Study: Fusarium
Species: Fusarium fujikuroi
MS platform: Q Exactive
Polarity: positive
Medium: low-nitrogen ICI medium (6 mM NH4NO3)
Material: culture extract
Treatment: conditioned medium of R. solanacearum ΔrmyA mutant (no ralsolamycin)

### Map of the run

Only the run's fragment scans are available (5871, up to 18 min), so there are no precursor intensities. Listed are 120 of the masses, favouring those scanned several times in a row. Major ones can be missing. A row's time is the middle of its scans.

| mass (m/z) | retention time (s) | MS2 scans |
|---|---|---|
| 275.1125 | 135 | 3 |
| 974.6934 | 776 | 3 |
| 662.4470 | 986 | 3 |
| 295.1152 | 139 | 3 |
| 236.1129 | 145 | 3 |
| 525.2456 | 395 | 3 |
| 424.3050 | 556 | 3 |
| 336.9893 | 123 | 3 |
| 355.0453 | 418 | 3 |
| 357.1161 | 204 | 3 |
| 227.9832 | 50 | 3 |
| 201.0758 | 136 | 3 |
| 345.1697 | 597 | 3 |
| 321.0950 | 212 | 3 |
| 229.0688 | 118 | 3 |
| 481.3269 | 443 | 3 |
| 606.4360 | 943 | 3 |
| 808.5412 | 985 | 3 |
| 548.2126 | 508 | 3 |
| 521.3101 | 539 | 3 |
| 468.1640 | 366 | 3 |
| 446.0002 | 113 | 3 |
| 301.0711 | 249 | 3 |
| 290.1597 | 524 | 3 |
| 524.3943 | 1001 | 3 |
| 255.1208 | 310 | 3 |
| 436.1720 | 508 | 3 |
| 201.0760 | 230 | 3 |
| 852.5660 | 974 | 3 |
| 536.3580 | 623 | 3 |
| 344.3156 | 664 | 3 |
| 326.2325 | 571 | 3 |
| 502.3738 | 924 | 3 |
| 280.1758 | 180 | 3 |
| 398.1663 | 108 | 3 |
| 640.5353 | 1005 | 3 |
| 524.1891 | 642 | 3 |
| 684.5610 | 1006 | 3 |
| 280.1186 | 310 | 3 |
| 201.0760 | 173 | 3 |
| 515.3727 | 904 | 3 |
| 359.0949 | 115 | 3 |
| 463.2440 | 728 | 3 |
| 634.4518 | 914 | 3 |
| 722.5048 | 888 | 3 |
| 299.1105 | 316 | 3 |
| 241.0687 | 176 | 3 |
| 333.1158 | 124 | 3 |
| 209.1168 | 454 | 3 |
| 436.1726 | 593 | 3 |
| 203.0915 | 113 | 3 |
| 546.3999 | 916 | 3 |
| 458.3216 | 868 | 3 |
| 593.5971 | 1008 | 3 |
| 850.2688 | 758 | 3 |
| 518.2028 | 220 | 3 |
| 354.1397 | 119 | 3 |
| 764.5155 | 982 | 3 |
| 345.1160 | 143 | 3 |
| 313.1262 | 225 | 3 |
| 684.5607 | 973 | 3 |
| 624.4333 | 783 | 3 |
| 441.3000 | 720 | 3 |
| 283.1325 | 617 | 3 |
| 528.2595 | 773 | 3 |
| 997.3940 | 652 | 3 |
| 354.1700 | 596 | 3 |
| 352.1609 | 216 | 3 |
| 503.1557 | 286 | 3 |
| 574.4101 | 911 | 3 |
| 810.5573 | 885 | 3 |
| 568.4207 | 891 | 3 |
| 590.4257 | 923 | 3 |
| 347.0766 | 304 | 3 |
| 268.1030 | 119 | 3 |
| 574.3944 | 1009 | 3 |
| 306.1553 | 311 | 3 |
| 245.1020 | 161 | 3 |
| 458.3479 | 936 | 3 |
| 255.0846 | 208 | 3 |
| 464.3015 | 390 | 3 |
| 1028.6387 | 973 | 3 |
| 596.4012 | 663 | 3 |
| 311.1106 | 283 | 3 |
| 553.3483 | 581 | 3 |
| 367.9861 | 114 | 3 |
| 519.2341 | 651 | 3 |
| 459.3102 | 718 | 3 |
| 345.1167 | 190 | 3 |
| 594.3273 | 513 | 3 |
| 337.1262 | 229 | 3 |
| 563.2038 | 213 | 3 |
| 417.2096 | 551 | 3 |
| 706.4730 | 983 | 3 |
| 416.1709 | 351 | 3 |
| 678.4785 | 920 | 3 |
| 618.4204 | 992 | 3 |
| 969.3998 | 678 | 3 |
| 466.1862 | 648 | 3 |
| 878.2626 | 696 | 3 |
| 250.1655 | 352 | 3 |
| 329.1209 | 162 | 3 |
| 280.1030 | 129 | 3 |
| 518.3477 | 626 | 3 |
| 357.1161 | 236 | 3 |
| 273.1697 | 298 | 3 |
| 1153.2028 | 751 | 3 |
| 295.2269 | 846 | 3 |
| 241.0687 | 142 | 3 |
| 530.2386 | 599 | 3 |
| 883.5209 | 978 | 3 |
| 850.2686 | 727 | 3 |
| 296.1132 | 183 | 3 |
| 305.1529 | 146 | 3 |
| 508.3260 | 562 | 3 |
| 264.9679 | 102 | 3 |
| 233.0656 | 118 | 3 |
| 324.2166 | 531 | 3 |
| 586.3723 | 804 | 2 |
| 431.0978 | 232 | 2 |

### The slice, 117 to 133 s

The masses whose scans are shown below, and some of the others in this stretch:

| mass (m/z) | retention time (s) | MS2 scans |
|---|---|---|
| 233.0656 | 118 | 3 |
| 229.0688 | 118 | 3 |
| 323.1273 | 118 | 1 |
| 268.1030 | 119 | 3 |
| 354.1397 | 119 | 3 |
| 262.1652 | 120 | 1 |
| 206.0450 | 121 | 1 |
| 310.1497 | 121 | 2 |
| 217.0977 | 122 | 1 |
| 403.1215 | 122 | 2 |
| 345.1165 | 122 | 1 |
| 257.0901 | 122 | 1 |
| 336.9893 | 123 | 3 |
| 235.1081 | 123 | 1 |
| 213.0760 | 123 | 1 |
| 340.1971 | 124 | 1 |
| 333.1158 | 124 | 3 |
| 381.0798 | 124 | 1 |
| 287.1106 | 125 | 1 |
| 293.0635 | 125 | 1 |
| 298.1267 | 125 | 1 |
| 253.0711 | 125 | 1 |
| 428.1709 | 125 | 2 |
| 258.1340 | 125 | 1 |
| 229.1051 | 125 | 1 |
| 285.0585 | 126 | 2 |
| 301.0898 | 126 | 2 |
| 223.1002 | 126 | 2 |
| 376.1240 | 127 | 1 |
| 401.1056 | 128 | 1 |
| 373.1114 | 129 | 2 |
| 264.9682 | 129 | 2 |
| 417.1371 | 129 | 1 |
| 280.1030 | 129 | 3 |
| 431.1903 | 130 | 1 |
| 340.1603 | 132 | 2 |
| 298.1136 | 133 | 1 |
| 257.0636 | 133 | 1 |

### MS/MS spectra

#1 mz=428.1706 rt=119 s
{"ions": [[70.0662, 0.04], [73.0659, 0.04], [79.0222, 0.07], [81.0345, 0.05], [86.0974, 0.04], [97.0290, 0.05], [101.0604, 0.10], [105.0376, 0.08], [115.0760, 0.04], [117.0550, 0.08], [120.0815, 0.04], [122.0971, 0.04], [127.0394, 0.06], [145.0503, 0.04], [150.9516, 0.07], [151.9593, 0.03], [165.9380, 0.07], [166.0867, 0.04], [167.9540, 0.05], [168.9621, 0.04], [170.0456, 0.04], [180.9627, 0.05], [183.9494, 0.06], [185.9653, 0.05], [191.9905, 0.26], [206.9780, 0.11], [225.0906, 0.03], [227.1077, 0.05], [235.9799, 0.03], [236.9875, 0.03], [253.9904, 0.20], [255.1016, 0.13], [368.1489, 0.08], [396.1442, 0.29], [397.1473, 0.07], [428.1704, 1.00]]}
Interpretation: Fragments with one fitting formula: 127.0394 C6H7O3+, 122.0971 C8H12N+, 120.0815 C8H10N+, 117.0550 C5H9O3+, 115.0760 C6H11O2+, 101.0604 C5H9O2+, 97.0290 C5H5O2+, 86.0974 C5H12N+, 81.0345 C5H5O+.

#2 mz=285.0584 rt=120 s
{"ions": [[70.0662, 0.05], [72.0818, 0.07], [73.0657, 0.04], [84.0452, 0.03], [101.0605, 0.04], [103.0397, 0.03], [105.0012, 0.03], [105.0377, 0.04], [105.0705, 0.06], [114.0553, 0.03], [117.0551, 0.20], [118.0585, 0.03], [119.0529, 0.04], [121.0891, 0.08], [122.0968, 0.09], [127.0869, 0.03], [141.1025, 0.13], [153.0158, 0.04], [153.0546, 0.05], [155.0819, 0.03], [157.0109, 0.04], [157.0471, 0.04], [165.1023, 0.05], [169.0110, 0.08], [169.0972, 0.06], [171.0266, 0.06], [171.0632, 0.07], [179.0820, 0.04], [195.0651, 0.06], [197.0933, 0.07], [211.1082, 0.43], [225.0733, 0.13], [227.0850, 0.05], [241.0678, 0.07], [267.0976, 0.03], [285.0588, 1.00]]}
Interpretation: Fragments with one fitting formula: 117.0551 C5H9O3+, 114.0553 C5H8NO2+, 105.0705 C8H9+, 103.0397 C4H7O3+, 101.0605 C5H9O2+, 84.0452 C4H6NO+, 73.0657 C4H9O+.

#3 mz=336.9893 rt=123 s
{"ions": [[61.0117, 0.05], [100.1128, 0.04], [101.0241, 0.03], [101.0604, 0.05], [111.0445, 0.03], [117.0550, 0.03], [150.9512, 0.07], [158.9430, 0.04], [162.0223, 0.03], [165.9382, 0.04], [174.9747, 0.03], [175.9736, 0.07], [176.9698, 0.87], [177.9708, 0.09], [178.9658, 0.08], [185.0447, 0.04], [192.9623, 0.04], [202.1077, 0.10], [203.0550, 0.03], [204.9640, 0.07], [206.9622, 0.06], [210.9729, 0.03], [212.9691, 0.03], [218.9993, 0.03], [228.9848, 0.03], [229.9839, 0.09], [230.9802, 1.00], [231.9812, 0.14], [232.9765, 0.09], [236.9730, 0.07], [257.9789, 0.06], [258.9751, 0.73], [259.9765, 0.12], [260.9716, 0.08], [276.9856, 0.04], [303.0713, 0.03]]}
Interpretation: Reads as inorganic or metal-containing ion. Confidence 0.80.

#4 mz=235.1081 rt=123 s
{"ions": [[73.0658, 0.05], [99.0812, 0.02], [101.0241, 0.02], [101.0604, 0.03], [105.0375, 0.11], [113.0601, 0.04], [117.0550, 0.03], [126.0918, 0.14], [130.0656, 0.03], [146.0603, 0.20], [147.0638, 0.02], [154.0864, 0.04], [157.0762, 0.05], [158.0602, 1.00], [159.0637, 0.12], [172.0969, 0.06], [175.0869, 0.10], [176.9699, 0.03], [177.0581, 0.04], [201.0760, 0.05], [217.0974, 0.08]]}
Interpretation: [M+H]+ of C12H14N2O3; best candidate, uncertain: Bacilsubteramide A, CC(=O)NCCC1(O)C(=O)Nc2ccccc21. Confidence 0.69.
Possible structures for C12H14N2O3 [M+H]+ (probability): 0.69 Bacilsubteramide A, CC(=O)NCCC1(O)C(=O)Nc2ccccc21; 0.31 other
Peak formulas, by exact mass: 73.0658: C4H9O+ (C8H6N2O2 lost); 126.0918: C7H12NO+ (C5H3NO2 lost); 146.0603: C9H8NO+ (C3H7NO2 lost); 157.0762: C10H9N2+ (C2H6O3 lost); 158.0602: C10H8NO+ (C2H7NO2 lost); 175.0869: C10H11N2O+ (C2H4O2 lost); 217.0974: C12H13N2O2+ (H2O lost)

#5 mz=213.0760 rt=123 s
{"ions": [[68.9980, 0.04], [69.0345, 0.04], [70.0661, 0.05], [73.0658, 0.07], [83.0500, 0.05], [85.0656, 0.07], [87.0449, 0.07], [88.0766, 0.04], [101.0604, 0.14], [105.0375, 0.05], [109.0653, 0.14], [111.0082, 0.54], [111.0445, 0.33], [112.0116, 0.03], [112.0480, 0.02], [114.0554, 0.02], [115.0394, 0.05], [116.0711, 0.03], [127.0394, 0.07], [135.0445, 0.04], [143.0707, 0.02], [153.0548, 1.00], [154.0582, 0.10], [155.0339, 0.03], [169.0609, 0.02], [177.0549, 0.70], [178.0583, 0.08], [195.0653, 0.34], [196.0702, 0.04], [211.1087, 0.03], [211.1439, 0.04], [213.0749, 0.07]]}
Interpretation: Likely formula C10H12O5 ([M+H]+, ion C10H13O5+). Confidence 0.95.
Possible structures for C10H12O5 [M+H]+ (probability): 0.11 CC(=O)CC(O)Cc1cc(O)cc(=O)o1 (in silico); 0.89 other
Peak formulas, by exact mass: 68.9980: C3HO2+ (C7H12O3 lost); 73.0658: C4H9O+ (C6H4O4 lost); 83.0500: C5H7O+ (C5H6O4 lost); 85.0656: C5H9O+ (C5H4O4 lost); 87.0449: C4H7O2+ (C6H6O3 lost); 101.0604: C5H9O2+ (C5H4O3 lost); 109.0653: C7H9O+ (C3H4O4 lost); 111.0082: C5H3O3+ (C5H10O2 lost); 111.0445: C6H7O2+ (C4H6O3 lost); 115.0394: C5H7O3+ (C5H6O2 lost); 127.0394: C6H7O3+ (C4H6O2 lost); 153.0548: C8H9O3+ (C2H4O2 lost); 177.0549: C10H9O3+ (2 H2O lost); 195.0653: C10H11O4+ (H2O lost); 213.0749: C10H13O5+ precursor

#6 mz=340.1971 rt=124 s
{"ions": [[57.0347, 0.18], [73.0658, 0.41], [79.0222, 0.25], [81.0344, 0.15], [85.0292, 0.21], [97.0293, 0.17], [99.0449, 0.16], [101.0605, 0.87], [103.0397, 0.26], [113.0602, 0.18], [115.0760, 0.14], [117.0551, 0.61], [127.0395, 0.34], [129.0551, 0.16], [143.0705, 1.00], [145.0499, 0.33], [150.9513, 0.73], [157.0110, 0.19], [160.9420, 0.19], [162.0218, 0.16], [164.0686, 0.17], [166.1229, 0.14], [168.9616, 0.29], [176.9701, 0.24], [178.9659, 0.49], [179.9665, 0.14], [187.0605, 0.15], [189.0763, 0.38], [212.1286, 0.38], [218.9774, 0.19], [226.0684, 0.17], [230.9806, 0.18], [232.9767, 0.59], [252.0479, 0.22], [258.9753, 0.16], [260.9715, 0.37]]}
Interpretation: Fragments with one fitting formula: 129.0551 C6H9O3+, 127.0395 C6H7O3+, 117.0551 C5H9O3+, 115.0760 C6H11O2+, 113.0602 C6H9O2+, 103.0397 C4H7O3+, 101.0605 C5H9O2+, 99.0449 C5H7O2+, 97.0293 C5H5O2+, 85.0292 C4H5O2+, 81.0344 C5H5O+, 73.0658 C4H9O+.

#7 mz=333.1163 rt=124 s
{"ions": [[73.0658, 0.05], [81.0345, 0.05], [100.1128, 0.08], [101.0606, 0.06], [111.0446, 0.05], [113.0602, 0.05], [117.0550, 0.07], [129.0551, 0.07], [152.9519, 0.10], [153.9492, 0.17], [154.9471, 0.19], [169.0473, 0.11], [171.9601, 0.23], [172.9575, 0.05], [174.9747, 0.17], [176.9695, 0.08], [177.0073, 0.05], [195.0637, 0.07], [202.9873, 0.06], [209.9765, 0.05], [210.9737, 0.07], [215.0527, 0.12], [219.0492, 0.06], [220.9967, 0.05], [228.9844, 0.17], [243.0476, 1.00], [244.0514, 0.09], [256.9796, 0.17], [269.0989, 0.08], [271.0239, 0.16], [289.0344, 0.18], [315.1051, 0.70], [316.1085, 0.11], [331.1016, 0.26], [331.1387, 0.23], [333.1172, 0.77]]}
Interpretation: Formula candidates: C12H22NaO9+, score 0.12. Fragments with one fitting formula: 129.0551 C6H9O3+, 117.0550 C5H9O3+, 111.0446 C6H7O2+, 101.0606 C5H9O2+, 100.1128 C6H14N+.

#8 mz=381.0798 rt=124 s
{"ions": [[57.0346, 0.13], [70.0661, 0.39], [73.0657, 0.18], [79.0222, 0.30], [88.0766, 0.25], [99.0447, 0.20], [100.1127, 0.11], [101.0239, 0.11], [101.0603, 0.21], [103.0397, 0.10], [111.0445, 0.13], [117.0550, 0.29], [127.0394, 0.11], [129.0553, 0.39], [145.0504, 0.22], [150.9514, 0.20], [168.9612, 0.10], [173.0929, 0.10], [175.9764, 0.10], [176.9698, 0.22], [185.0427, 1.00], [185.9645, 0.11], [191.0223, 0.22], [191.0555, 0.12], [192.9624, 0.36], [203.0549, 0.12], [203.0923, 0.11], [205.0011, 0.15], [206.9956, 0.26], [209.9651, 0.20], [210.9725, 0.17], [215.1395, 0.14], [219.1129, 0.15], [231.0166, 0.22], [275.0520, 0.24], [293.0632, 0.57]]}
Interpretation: Fragments with one fitting formula: 173.0929 C7H13N2O3+, 129.0553 C6H9O3+, 127.0394 C6H7O3+, 117.0550 C5H9O3+, 111.0445 C6H7O2+, 103.0397 C4H7O3+, 101.0603 C5H9O2+, 101.0239 C4H5O3+, 100.1127 C6H14N+, 99.0447 C5H7O2+, 88.0766 C4H10NO+, 73.0657 C4H9O+, 70.0661 C4H8N+.

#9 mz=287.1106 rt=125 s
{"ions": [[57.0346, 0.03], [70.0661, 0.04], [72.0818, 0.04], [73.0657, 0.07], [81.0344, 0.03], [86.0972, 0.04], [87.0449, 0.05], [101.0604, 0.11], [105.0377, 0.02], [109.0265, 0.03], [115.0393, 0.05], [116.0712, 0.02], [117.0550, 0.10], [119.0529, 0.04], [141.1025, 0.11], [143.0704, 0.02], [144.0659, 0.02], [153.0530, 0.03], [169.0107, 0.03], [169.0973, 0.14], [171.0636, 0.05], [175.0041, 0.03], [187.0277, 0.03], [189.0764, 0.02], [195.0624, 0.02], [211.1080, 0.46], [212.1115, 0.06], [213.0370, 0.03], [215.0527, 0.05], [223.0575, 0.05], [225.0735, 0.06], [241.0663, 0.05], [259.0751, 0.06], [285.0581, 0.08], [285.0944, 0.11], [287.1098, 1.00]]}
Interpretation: Best ion formula, uncertain: C11H20NaO7+. Another ion of the same compound would help confirm this.

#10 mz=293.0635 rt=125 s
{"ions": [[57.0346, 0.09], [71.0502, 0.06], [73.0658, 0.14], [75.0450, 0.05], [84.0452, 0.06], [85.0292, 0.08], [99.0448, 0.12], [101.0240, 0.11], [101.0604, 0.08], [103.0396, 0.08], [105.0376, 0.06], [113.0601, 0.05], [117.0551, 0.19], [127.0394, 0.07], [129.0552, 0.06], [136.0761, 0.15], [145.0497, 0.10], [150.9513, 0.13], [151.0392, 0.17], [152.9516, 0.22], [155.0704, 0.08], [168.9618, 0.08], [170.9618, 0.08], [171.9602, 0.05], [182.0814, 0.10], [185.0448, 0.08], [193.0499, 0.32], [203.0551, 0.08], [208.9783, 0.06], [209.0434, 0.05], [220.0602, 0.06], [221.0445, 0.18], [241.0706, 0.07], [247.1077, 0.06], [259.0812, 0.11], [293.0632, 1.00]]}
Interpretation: Fragments with one fitting formula: 129.0552 C6H9O3+, 127.0394 C6H7O3+, 117.0551 C5H9O3+, 113.0601 C6H9O2+, 103.0396 C4H7O3+, 101.0604 C5H9O2+, 101.0240 C4H5O3+, 99.0448 C5H7O2+, 85.0292 C4H5O2+, 84.0452 C4H6NO+, 75.0450 C3H7O2+, 73.0658 C4H9O+.

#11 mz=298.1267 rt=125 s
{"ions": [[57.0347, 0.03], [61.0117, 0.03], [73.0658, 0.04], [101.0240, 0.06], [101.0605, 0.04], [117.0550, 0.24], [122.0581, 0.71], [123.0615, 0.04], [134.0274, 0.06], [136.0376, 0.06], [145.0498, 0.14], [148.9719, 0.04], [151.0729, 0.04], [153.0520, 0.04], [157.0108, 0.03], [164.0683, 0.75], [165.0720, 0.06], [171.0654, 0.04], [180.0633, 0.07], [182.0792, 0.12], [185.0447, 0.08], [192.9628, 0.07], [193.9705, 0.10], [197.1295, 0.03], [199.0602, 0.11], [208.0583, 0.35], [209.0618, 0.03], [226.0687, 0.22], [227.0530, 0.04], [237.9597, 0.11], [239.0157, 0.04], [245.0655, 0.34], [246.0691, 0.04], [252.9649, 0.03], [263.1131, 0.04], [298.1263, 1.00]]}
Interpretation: Fragments with one fitting formula: 117.0550 C5H9O3+, 101.0605 C5H9O2+, 101.0240 C4H5O3+.

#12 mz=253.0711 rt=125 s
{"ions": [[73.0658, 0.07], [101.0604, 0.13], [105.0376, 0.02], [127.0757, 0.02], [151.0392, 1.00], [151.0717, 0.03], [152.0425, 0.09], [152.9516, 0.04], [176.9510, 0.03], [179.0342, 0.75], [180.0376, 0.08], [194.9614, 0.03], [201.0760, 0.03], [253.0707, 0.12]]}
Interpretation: Formula candidates: C12H13O6+, score 0.84. Top candidate: [M+H]+ of C12H12O6. Assuming C12H13O6+: assigned ions: 179.0342 C9H7O4+, 151.0392 C8H7O3+, 101.0604 C5H9O2+, 73.0658 C4H9O+.

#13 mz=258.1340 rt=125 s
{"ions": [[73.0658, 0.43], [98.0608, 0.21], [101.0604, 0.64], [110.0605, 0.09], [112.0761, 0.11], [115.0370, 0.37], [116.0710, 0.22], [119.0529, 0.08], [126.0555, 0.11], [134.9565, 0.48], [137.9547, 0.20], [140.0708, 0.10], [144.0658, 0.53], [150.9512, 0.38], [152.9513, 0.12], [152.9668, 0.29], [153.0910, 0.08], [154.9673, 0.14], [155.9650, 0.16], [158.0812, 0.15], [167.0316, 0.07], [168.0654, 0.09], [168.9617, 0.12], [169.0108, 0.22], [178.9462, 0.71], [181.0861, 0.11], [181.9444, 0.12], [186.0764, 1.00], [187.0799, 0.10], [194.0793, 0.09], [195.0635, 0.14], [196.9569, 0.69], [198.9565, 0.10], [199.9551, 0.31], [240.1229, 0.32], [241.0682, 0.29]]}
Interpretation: Best ion formula, uncertain: C12H20NO5+. This spectrum alone may not be enough to confirm it. Much of the strong signal is not assigned to this ion.

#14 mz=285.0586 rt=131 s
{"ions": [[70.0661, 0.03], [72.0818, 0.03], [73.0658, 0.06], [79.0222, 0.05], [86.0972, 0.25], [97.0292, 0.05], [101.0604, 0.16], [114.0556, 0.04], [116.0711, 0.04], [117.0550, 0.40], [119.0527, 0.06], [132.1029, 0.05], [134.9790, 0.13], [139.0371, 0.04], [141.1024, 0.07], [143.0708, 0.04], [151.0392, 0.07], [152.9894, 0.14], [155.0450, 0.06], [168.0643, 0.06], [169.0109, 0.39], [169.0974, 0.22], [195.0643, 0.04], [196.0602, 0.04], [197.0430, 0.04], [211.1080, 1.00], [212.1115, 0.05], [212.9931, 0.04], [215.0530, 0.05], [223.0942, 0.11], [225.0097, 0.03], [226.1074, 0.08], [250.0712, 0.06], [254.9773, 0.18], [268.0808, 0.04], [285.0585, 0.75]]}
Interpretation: Fragments with one fitting formula: 155.0450 C6H7N2O3+, 117.0550 C5H9O3+, 101.0604 C5H9O2+, 97.0292 C5H5O2+.

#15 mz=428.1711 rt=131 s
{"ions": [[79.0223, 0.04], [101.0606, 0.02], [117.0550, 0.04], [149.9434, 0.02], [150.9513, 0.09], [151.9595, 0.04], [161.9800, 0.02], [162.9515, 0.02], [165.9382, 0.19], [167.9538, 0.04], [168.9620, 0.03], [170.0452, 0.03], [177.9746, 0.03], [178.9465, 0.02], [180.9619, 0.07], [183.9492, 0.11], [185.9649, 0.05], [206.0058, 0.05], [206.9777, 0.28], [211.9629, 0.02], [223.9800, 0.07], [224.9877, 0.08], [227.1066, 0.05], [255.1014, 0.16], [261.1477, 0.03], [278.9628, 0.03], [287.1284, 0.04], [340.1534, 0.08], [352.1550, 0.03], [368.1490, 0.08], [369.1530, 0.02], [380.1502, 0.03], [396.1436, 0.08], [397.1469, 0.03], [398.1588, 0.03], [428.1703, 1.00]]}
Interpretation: Fragments with one fitting formula: 117.0550 C5H9O3+, 101.0606 C5H9O2+.

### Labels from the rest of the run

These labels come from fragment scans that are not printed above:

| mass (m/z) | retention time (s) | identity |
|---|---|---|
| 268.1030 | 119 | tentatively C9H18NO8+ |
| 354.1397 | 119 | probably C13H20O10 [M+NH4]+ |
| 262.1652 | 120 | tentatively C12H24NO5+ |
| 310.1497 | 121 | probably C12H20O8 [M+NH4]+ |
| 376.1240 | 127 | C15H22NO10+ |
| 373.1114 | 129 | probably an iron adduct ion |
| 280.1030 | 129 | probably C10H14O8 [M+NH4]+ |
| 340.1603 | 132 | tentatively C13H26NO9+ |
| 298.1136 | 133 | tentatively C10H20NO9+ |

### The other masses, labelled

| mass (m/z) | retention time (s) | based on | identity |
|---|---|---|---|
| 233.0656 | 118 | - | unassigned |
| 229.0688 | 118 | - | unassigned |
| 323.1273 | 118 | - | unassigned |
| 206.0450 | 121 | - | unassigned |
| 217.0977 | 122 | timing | probably [M+H-H2O]+ of the molecule that gives 235.1081 (tentatively Bacilsubteramide A) |
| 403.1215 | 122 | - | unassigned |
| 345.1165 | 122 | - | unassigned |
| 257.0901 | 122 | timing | probably [M+Na]+ of the molecule that gives 235.1081 (tentatively Bacilsubteramide A) |
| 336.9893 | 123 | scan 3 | probably an inorganic or metal-containing ion |
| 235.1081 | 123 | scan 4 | tentatively Bacilsubteramide A, C12H14N2O3 [M+H]+ |
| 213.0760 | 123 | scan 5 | probably C10H12O5 [M+H]+ |
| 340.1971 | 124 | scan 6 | unassigned |
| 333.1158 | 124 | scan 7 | unassigned |
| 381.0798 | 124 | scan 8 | unassigned |
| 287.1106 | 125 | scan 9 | tentatively C11H20NaO7+ |
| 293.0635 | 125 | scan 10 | unassigned |
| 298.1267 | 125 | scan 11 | unassigned |
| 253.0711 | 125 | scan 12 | unassigned |
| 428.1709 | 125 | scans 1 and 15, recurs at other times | unassigned (perhaps background, or a peak's tail) |
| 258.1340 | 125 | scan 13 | tentatively C12H20NO5+ (the spectrum may be mixed) |
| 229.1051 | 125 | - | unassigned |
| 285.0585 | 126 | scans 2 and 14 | unassigned |
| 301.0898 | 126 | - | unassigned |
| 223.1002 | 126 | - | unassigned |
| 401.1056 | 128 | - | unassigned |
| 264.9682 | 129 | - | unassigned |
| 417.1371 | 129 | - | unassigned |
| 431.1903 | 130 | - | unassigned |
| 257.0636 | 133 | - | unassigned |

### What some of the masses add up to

- At 123 s, 3 masses probably come from one molecule, tentatively Bacilsubteramide A (C12H14N2O3): 235.1081 [M+H]+, 257.0901 [M+Na]+ and 217.0977 [M+H-H2O]+.